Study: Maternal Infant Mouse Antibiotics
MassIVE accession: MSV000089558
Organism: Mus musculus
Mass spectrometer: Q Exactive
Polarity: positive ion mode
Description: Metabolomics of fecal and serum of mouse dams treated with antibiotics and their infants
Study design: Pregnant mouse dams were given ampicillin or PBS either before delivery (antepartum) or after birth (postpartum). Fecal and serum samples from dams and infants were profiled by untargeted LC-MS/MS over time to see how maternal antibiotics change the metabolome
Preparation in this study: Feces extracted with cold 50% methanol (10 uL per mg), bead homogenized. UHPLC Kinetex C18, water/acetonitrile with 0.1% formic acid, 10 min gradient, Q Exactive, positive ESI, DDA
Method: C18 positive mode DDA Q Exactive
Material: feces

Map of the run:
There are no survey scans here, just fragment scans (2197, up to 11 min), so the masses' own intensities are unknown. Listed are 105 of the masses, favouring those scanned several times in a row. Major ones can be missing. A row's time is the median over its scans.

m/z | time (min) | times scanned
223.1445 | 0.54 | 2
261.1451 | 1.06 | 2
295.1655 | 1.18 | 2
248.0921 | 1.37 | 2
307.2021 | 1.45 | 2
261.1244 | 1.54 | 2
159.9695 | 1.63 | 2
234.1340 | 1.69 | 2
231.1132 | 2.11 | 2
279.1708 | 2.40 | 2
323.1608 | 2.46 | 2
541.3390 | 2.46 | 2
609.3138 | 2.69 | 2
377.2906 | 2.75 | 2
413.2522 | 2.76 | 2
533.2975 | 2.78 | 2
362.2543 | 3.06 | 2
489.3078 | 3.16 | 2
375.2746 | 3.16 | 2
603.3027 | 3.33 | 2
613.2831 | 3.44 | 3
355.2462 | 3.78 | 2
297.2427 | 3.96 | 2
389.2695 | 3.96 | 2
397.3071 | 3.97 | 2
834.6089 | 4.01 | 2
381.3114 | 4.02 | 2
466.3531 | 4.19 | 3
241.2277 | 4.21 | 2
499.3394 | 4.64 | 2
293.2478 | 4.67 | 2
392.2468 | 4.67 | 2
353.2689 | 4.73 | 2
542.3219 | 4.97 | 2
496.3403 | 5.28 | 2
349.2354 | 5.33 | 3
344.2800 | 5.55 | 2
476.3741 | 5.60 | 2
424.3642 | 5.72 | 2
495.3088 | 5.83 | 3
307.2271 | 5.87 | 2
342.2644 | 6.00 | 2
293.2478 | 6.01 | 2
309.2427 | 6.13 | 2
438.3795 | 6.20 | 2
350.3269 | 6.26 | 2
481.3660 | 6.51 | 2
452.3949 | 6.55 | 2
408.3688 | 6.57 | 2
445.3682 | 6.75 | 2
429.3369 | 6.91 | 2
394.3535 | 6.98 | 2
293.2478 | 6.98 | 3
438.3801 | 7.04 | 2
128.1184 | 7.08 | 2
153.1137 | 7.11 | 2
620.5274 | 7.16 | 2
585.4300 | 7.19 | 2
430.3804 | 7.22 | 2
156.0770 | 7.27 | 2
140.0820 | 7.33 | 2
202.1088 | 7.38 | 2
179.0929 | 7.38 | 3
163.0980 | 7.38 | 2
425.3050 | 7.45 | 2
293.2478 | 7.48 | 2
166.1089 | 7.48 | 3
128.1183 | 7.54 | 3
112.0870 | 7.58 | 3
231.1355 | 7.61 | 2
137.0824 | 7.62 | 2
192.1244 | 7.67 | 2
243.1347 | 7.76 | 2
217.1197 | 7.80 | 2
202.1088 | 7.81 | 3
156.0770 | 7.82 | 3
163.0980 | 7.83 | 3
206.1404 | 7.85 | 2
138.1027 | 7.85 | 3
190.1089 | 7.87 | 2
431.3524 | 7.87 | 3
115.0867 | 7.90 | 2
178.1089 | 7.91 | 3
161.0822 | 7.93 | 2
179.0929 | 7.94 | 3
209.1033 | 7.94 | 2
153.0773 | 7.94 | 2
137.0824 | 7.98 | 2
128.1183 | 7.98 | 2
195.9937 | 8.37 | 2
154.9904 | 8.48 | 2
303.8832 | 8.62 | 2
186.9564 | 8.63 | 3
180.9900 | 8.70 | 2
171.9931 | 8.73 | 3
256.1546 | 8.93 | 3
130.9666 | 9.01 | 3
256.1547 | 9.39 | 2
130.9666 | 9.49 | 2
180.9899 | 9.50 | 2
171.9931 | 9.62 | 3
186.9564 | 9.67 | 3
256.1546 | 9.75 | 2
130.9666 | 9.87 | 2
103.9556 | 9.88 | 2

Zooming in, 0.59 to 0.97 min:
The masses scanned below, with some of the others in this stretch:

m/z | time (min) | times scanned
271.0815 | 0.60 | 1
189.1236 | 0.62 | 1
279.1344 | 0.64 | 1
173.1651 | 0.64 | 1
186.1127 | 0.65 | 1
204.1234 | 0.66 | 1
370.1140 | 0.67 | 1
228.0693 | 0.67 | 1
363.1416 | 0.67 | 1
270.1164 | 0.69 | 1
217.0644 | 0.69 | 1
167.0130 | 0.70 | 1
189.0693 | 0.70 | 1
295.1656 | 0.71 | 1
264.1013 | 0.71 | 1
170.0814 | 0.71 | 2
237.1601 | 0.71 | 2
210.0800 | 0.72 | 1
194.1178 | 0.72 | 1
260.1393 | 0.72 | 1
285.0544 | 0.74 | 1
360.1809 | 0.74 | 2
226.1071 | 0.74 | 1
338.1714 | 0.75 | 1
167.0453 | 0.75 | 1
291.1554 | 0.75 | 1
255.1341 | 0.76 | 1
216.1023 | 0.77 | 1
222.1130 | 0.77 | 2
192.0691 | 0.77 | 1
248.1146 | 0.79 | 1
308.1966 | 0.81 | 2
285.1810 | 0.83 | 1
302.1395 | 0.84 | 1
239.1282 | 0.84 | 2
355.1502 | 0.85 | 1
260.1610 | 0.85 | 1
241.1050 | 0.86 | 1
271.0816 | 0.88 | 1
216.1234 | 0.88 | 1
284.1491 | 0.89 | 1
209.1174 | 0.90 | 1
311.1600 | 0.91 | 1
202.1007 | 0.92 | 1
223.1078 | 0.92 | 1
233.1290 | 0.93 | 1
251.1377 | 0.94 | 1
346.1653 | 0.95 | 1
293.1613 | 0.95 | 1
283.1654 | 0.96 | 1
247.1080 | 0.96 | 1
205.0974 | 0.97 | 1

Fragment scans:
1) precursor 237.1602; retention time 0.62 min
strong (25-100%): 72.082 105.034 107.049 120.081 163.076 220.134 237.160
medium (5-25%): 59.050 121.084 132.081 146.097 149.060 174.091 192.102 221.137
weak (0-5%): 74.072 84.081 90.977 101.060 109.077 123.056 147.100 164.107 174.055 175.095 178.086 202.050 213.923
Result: [M+H]+ of C13H20N2O2; best candidate, uncertain: N-(4-aminobutyl)-3-(4-hydroxyphenyl)propanimidic acid, NCCCCNC(=O)CCc1ccc(O)cc1. (p = 0.52).
Fragment ions: 237.160 C13H21N2O2+ precursor; 220.134 C13H18NO2+; 192.102 C11H14NO2+; 178.086 C10H12NO2+; 174.091 C11H12NO+; 164.107 C10H14NO+; 163.076 C10H11O2+; 149.060 C9H9O2+; 146.097 C10H12N+; 132.081 C9H10N+; 120.081 C8H10N+; 107.049 C7H7O+; 105.034 C7H5O+; 72.082 C4H10N+; 59.050 C3H7O+
Candidates for C13H20N2O2 [M+H]+, with the chance of each: N-(4-aminobutyl)-3-(4-hydroxyphenyl)propanimidic acid, NCCCCNC(=O)CCc1ccc(O)cc1 0.52; N-(4-aminobutyl)-3-(2-hydroxyphenyl)propanamide, NCCCCNC(=O)CCc1ccccc1O 0.09; none of these 0.39

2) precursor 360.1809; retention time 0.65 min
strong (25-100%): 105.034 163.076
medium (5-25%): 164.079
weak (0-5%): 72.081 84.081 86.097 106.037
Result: Composition C20H26NO5+; not identified further. (p = 0.92). Class: Benzene and substituted derivatives.
Fragment ions: 163.076 C10H11O2+; 105.034 C7H5O+

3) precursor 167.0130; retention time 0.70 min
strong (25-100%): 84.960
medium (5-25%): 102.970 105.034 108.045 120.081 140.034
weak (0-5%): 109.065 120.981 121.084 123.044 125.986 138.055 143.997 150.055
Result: Probably not a sample metabolite as such: calcium adduct ion, CaC5H7N2O2+. (p = 0.86)

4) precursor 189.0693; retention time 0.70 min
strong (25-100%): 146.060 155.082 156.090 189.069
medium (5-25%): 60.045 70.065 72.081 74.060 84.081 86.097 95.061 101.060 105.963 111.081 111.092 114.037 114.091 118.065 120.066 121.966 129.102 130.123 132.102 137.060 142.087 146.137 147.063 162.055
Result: Ion formula probably C7H13N2O2S+. May be an in-source fragment. (p = 0.79).
Fragment ions: 189.069 C7H13N2O2S+ precursor; 155.082 C7H11N2O2+; 142.087 C7H12NO2+; 129.102 C6H13N2O+; 114.091 C6H12NO+; 114.037 C5H8NS+; 111.092 C6H11N2+; 111.081 C7H11O+; 101.060 C5H9O2+; 95.061 C5H7N2+; 86.097 C5H12N+; 84.081 C5H10N+; 74.060 C3H8NO+; 72.081 C4H10N+; 70.065 C4H8N+; 60.045 C2H6NO+

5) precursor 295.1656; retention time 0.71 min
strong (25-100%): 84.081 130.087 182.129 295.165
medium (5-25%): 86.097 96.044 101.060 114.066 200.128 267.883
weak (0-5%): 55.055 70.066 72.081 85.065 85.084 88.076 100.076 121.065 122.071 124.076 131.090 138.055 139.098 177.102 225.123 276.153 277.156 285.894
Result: Ion formula probably C15H23N2O4+. A better scan would help confirm this. (p = 0.84).
Fragment ions: 295.165 C15H23N2O4+ precursor; 277.156 C15H21N2O3+; 225.123 C11H17N2O3+; 200.128 C10H18NO3+; 177.102 C10H13N2O+; 138.055 C7H8NO2+; 130.087 C6H12NO2+; 124.076 C7H10NO+; 121.065 C8H9O+; 101.060 C5H9O2+; 100.076 C5H10NO+; 96.044 C5H6NO+; 88.076 C4H10NO+; 86.097 C5H12N+; 85.065 C5H9O+; 84.081 C5H10N+; 72.081 C4H10N+; 70.066 C4H8N+; 55.055 C4H7+

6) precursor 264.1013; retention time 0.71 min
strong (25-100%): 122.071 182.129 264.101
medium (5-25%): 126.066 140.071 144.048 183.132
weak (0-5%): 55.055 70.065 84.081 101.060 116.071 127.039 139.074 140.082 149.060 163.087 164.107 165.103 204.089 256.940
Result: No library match. Ranked ion formulas (unconfirmed): C9H18N3O4S+, score 0.37. By mass alone: 140.071 C7H10NO2+, 126.066 C5H8N3O+, 122.071 C6H8N3+.

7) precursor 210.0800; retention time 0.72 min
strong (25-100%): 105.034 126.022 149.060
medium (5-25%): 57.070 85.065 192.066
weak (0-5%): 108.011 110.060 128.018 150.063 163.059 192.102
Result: C7H16NO4S+; most likely C7H15NO4S as [M+H]+. No structure assigned. (p = 0.96). Class: Fatty Acyls.
Fragment ions: 126.022 C2H8NO3S+; 110.060 C6H8NO+; 105.034 C7H5O+; 85.065 C5H9O+; 57.070 C4H9+
Candidates for C7H15NO4S [M+H]+, with the chance of each: Tau-C5:0, CCCCC(=O)NCCS(=O)(=O)O (in silico) 0.06; CC(C)CC(=O)NCCS(=O)(=O)O (in silico) 0.05; none of these 0.89

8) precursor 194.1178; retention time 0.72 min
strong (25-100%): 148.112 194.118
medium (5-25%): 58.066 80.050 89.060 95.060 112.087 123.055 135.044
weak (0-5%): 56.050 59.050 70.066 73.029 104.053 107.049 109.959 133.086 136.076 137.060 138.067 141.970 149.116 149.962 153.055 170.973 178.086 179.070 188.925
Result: C11H16NO2+; most likely C11H15NO2 as [M+H]+. No structure assigned. (p = 0.81).
Fragment ions: 194.118 C11H16NO2+ precursor; 178.086 C10H12NO2+; 148.112 C10H14N+; 137.060 C8H9O2+; 136.076 C8H10NO+; 135.044 C8H7O2+; 107.049 C7H7O+; 80.050 C5H6N+; 73.029 C3H5O2+; 70.066 C4H8N+; 59.050 C3H7O+; 58.066 C3H8N+; 56.050 C3H6N+
Candidates for C11H15NO2 [M+H]+, with the chance of each: 2-phenyl-2-(propylamino)acetic acid, CCCNC(C(=O)O)c1ccccc1 0.10; none of these 0.90

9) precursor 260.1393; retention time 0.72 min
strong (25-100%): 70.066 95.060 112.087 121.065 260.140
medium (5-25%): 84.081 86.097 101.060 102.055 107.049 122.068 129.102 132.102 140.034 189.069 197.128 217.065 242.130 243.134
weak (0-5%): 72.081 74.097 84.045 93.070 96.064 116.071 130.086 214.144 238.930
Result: C14H18N3O2+; most likely C14H17N3O2 as [M+H]+. No structure assigned. (p = 0.98).
Fragment ions: 260.140 C14H18N3O2+ precursor; 242.130 C14H16N3O+; 132.102 C6H14NO2+; 129.102 C6H13N2O+; 121.065 C8H9O+; 116.071 C5H10NO2+; 112.087 C5H10N3+; 107.049 C7H7O+; 102.055 C4H8NO2+; 101.060 C5H9O2+; 95.060 C5H7N2+; 93.070 C7H9+; 86.097 C5H12N+; 84.081 C5H10N+; 70.066 C4H8N+
Candidates for C14H17N3O2 [M+H]+, with the chance of each: O=C(CCc1ccccc1O)NCCc1cnc[nH]1 0.19; none of these 0.81

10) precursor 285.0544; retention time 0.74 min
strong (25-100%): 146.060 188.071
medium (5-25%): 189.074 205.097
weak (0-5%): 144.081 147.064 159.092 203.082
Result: Likely 3-(1H-indol-3-yl)-2-(sulfoamino)propanoic acid, O=C(O)C(Cc1c[nH]c2ccccc12)NS(=O)(=O)O (C11H12N2O5S, [M+H]+). (p = 0.71).
Fragment ions: 205.097 C11H13N2O2+ (piece *NC(Cc1c[nH]c2ccccc12)C(=O)O); 188.071 C11H10NO2+ (piece *C(Cc1c[nH]c2ccccc12)C(=O)O); 146.060 C9H8NO+; 144.081 C10H10N+
Candidates for C11H12N2O5S [M+H]+, with the chance of each: 3-(1H-indol-3-yl)-2-(sulfoamino)propanoic acid, O=C(O)C(Cc1c[nH]c2ccccc12)NS(=O)(=O)O 0.71; none of these 0.29

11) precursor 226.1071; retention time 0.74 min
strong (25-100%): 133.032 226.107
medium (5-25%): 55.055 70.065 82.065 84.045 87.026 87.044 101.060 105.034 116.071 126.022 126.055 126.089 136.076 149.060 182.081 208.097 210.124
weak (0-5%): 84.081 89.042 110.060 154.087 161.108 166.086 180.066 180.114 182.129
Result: Ion formula probably C11H16NO4+. A better scan would help confirm this. (p = 0.76).
Fragment ions: 226.107 C11H16NO4+ precursor; 208.097 C11H14NO3+; 182.081 C9H12NO3+; 180.066 C9H10NO3+; 166.086 C9H12NO2+; 154.087 C8H12NO2+; 149.060 C9H9O2+; 136.076 C8H10NO+; 126.055 C6H8NO2+; 116.071 C5H10NO2+; 110.060 C6H8NO+; 105.034 C7H5O+; 101.060 C5H9O2+; 87.044 C4H7O2+; 84.081 C5H10N+; 84.045 C4H6NO+; 82.065 C5H8N+; 70.065 C4H8N+; 55.055 C4H7+

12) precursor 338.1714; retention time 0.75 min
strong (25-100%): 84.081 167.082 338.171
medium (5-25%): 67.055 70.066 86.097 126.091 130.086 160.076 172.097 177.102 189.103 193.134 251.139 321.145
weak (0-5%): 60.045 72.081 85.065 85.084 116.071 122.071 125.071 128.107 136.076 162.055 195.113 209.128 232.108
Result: Ion formula probably C16H24N3O5+. (p = 0.72).
Fragment ions: 338.171 C16H24N3O5+ precursor; 321.145 C16H21N2O5+; 251.139 C13H19N2O3+; 232.108 C12H14N3O2+; 209.128 C11H17N2O2+; 195.113 C10H15N2O2+; 193.134 C11H17N2O+; 189.103 C11H13N2O+; 177.102 C10H13N2O+; 172.097 C8H14NO3+; 167.082 C8H11N2O2+; 162.055 C9H8NO2+; 160.076 C10H10NO+; 136.076 C8H10NO+; 130.086 C6H12NO2+; 128.107 C7H14NO+; 126.091 C7H12NO+; 125.071 C6H9N2O+; 122.071 C6H8N3+; 116.071 C5H10NO2+; 86.097 C5H12N+; 85.065 C5H9O+; 84.081 C5H10N+; 72.081 C4H10N+; 70.066 C4H8N+; 67.055 C5H7+; 60.045 C2H6NO+

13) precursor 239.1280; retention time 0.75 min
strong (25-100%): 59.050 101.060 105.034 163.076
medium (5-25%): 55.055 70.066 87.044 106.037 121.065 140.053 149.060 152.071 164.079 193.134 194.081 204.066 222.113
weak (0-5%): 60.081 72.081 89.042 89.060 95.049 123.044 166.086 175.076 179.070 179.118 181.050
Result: Ion formula probably C13H19O4+. (p = 0.71).
Fragment ions: 179.070 C10H11O3+; 175.076 C11H11O2+; 163.076 C10H11O2+; 149.060 C9H9O2+; 123.044 C7H7O2+; 121.065 C8H9O+; 105.034 C7H5O+; 101.060 C5H9O2+; 95.049 C6H7O+; 89.060 C4H9O2+; 87.044 C4H7O2+; 59.050 C3H7O+; 55.055 C4H7+

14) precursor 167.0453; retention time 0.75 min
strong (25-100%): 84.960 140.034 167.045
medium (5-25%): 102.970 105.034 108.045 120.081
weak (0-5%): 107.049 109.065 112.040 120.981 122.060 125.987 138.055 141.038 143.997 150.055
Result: C7H7N2O3+; most likely C7H6N2O3 as [M+H]+. No structure assigned.

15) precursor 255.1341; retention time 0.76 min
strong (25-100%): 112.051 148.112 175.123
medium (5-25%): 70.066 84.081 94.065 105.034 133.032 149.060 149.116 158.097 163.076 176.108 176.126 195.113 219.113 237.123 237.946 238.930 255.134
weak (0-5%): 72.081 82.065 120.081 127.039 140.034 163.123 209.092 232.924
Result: [M+H]+ of C12H18N2O4; probably pyrraline, NC(CCCCn1c(C=O)ccc1CO)C(=O)O or a near isomer. (p = 0.79). Class: Carboxylic acids and derivatives.
Fragment ions: 255.134 C12H19N2O4+ precursor; 237.123 C12H17N2O3+; 219.113 C12H15N2O2+; 195.113 C10H15N2O2+; 176.108 C11H14NO+; 175.123 C11H15N2+; 163.076 C10H11O2+; 158.097 C11H12N+; 149.060 C9H9O2+; 148.112 C10H14N+; 127.039 C6H7O3+; 105.034 C7H5O+; 94.065 C6H8N+; 84.081 C5H10N+; 82.065 C5H8N+; 70.066 C4H8N+
Candidates for C12H18N2O4 [M+H]+, with the chance of each: pyrraline, NC(CCCCn1c(C=O)ccc1CO)C(=O)O 0.48; none of these 0.52

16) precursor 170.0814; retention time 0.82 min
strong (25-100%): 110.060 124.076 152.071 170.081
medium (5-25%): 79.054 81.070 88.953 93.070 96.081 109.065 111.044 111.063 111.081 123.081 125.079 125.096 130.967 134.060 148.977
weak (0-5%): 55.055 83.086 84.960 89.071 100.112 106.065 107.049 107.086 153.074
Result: Composition C8H12NO3+; not identified further. (p = 0.99).
Fragment ions: 170.081 C8H12NO3+ precursor; 152.071 C8H10NO2+; 134.060 C8H8NO+; 124.076 C7H10NO+; 111.081 C7H11O+; 111.044 C6H7O2+; 110.060 C6H8NO+; 109.065 C7H9O+; 107.049 C7H7O+; 106.065 C7H8N+; 96.081 C6H10N+; 93.070 C7H9+; 83.086 C6H11+; 81.070 C6H9+; 79.054 C6H7+; 55.055 C4H7+

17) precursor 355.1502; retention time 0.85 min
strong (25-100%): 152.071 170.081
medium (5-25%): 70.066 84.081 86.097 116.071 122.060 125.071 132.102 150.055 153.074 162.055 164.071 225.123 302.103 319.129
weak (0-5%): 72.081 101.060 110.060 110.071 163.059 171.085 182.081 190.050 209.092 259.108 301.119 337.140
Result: C16H23N2O7+; most likely C16H22N2O7 as [M+H]+. No structure assigned. (p = 0.79).
Fragment ions: 319.129 C16H19N2O5+; 302.103 C16H16NO5+; 301.119 C16H17N2O4+; 225.123 C11H17N2O3+; 170.081 C8H12NO3+; 164.071 C9H10NO2+; 162.055 C9H8NO2+; 152.071 C8H10NO2+; 150.055 C8H8NO2+; 132.102 C6H14NO2+; 125.071 C6H9N2O+; 122.060 C7H8NO+; 116.071 C5H10NO2+; 86.097 C5H12N+; 84.081 C5H10N+; 70.066 C4H8N+

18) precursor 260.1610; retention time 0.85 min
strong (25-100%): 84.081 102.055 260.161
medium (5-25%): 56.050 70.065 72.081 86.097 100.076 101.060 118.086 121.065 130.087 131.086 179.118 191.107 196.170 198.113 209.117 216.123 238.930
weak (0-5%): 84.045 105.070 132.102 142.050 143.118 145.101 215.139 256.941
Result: C11H22N3O4+; most likely C11H21N3O4 as [M+H]+. No structure assigned. A better scan would help confirm this. (p = 0.82).
Fragment ions: 260.161 C11H22N3O4+ precursor; 216.123 C10H18NO4+; 215.139 C10H19N2O3+; 198.113 C10H16NO3+; 179.118 C10H15N2O+; 143.118 C7H15N2O+; 142.050 C6H8NO3+; 132.102 C6H14NO2+; 131.086 C10H11+; 130.087 C6H12NO2+; 121.065 C8H9O+; 118.086 C5H12NO2+; 105.070 C8H9+; 102.055 C4H8NO2+; 101.060 C5H9O2+; 100.076 C5H10NO+; 86.097 C5H12N+; 84.081 C5H10N+; 84.045 C4H6NO+; 72.081 C4H10N+; 70.065 C4H8N+; 56.050 C3H6N+
Candidates for C11H21N3O4 [M+H]+, with the chance of each: Ala-Gly-Ile, CCC(C)C(NC(=O)CNC(=O)C(C)N)C(=O)O 0.09; Ala-Gly-Leu, CC(C)CC(NC(=O)CNC(=O)C(C)N)C(=O)O 0.03; none of these 0.88

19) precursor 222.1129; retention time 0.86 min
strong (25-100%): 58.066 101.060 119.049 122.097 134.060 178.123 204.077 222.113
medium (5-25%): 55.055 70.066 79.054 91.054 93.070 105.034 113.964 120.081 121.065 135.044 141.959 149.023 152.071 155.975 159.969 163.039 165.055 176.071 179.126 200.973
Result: Composition C12H16NO3+; not identified further. (p = 0.98).
Fragment ions: 222.113 C12H16NO3+ precursor; 178.123 C11H16NO+; 176.071 C10H10NO2+; 165.055 C9H9O3+; 163.039 C9H7O3+; 152.071 C8H10NO2+; 149.023 C8H5O3+; 135.044 C8H7O2+; 134.060 C8H8NO+; 122.097 C8H12N+; 121.065 C8H9O+; 120.081 C8H10N+; 119.049 C8H7O+; 105.034 C7H5O+; 101.060 C5H9O2+; 93.070 C7H9+; 91.054 C7H7+; 79.054 C6H7+; 70.066 C4H8N+; 58.066 C3H8N+; 55.055 C4H7+

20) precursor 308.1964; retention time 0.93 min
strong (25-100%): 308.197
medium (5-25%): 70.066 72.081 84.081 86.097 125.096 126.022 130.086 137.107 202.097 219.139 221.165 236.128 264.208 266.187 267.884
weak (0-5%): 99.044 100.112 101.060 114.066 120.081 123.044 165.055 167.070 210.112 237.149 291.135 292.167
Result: Ion formula probably C16H26N3O3+. A better scan would help confirm this. (p = 0.87).
Fragment ions: 308.197 C16H26N3O3+ precursor; 292.167 C15H22N3O3+; 266.187 C14H24N3O2+; 264.208 C15H26N3O+; 237.149 C14H21O3+; 236.128 C13H18NO3+; 221.165 C13H21N2O+; 219.139 C14H19O2+; 210.112 C11H16NO3+; 167.070 C9H11O3+; 165.055 C9H9O3+; 137.107 C8H13N2+; 130.086 C6H12NO2+; 125.096 C8H13O+; 123.044 C7H7O2+; 120.081 C8H10N+; 114.066 C4H8N3O+; 101.060 C5H9O2+; 100.112 C6H14N+; 99.044 C5H7O2+; 86.097 C5H12N+; 84.081 C5H10N+; 72.081 C4H10N+; 70.066 C4H8N+

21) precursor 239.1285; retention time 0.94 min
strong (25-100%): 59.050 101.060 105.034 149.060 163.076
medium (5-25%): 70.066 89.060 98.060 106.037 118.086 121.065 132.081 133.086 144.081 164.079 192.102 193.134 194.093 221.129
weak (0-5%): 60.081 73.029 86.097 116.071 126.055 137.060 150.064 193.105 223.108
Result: Ion formula probably C13H19O4+. (p = 0.71).
Fragment ions: 163.076 C10H11O2+; 149.060 C9H9O2+; 133.086 C6H13O3+; 121.065 C8H9O+; 105.034 C7H5O+; 101.060 C5H9O2+; 89.060 C4H9O2+; 59.050 C3H7O+

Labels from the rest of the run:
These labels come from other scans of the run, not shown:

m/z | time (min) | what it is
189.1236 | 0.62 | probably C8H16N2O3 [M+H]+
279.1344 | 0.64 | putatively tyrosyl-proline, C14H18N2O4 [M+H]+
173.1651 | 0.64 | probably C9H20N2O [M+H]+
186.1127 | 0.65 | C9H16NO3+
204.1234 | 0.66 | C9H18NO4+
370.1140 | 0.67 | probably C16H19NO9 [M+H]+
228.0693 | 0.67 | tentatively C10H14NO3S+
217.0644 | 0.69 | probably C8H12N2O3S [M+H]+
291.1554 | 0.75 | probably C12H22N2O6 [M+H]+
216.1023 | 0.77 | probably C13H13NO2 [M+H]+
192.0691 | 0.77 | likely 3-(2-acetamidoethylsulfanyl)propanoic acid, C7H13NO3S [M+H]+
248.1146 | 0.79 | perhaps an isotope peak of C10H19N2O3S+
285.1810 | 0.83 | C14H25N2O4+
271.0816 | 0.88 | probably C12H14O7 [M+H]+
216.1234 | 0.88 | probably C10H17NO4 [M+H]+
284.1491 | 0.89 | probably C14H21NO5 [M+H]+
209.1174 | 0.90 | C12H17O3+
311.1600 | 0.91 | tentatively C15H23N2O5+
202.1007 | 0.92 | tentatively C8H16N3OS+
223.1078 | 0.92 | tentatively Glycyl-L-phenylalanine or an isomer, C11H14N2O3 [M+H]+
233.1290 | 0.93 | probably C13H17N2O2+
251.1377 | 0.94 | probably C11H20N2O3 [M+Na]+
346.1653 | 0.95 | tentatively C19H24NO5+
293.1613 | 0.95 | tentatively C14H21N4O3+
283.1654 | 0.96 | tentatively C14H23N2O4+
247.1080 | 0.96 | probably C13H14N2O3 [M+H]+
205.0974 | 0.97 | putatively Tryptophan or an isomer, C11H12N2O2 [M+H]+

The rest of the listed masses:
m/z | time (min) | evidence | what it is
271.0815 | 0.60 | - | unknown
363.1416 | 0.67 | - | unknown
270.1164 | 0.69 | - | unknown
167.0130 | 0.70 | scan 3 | probably a calcium adduct ion
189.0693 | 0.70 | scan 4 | tentatively C7H13N2O2S+
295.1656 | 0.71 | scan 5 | tentatively C15H23N2O4+
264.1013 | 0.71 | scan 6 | unknown
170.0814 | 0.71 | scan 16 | C8H12NO3+
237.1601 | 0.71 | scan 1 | tentatively N-(4-aminobutyl)-3-(4-hydroxyphenyl)propanimidic acid, C13H20N2O2 [M+H]+
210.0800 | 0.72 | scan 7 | probably C7H15NO4S [M+H]+
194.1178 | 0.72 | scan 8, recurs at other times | probably C11H15NO2 [M+H]+ (perhaps background, or a peak's tail)
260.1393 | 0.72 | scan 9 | probably C14H17N3O2 [M+H]+
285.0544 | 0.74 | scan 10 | likely 3-(1H-indol-3-yl)-2-(sulfoamino)propanoic acid, C11H12N2O5S [M+H]+
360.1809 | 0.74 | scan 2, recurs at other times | C20H26NO5+ (perhaps background, or a peak's tail)
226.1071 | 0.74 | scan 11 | tentatively C11H16NO4+
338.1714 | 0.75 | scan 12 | tentatively C16H24N3O5+
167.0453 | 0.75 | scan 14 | probably C7H6N2O3 [M+H]+
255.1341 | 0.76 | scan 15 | likely pyrraline or an isomer, C12H18N2O4 [M+H]+
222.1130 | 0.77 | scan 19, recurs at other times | C12H16NO3+ (perhaps background, or a peak's tail)
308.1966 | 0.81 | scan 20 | tentatively C16H26N3O3+
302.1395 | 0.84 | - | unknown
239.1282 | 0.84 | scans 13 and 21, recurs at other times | tentatively C13H19O4+ (perhaps background, or a peak's tail)
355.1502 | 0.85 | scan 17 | probably C16H22N2O7 [M+H]+
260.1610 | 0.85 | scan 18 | probably C11H21N3O4 [M+H]+
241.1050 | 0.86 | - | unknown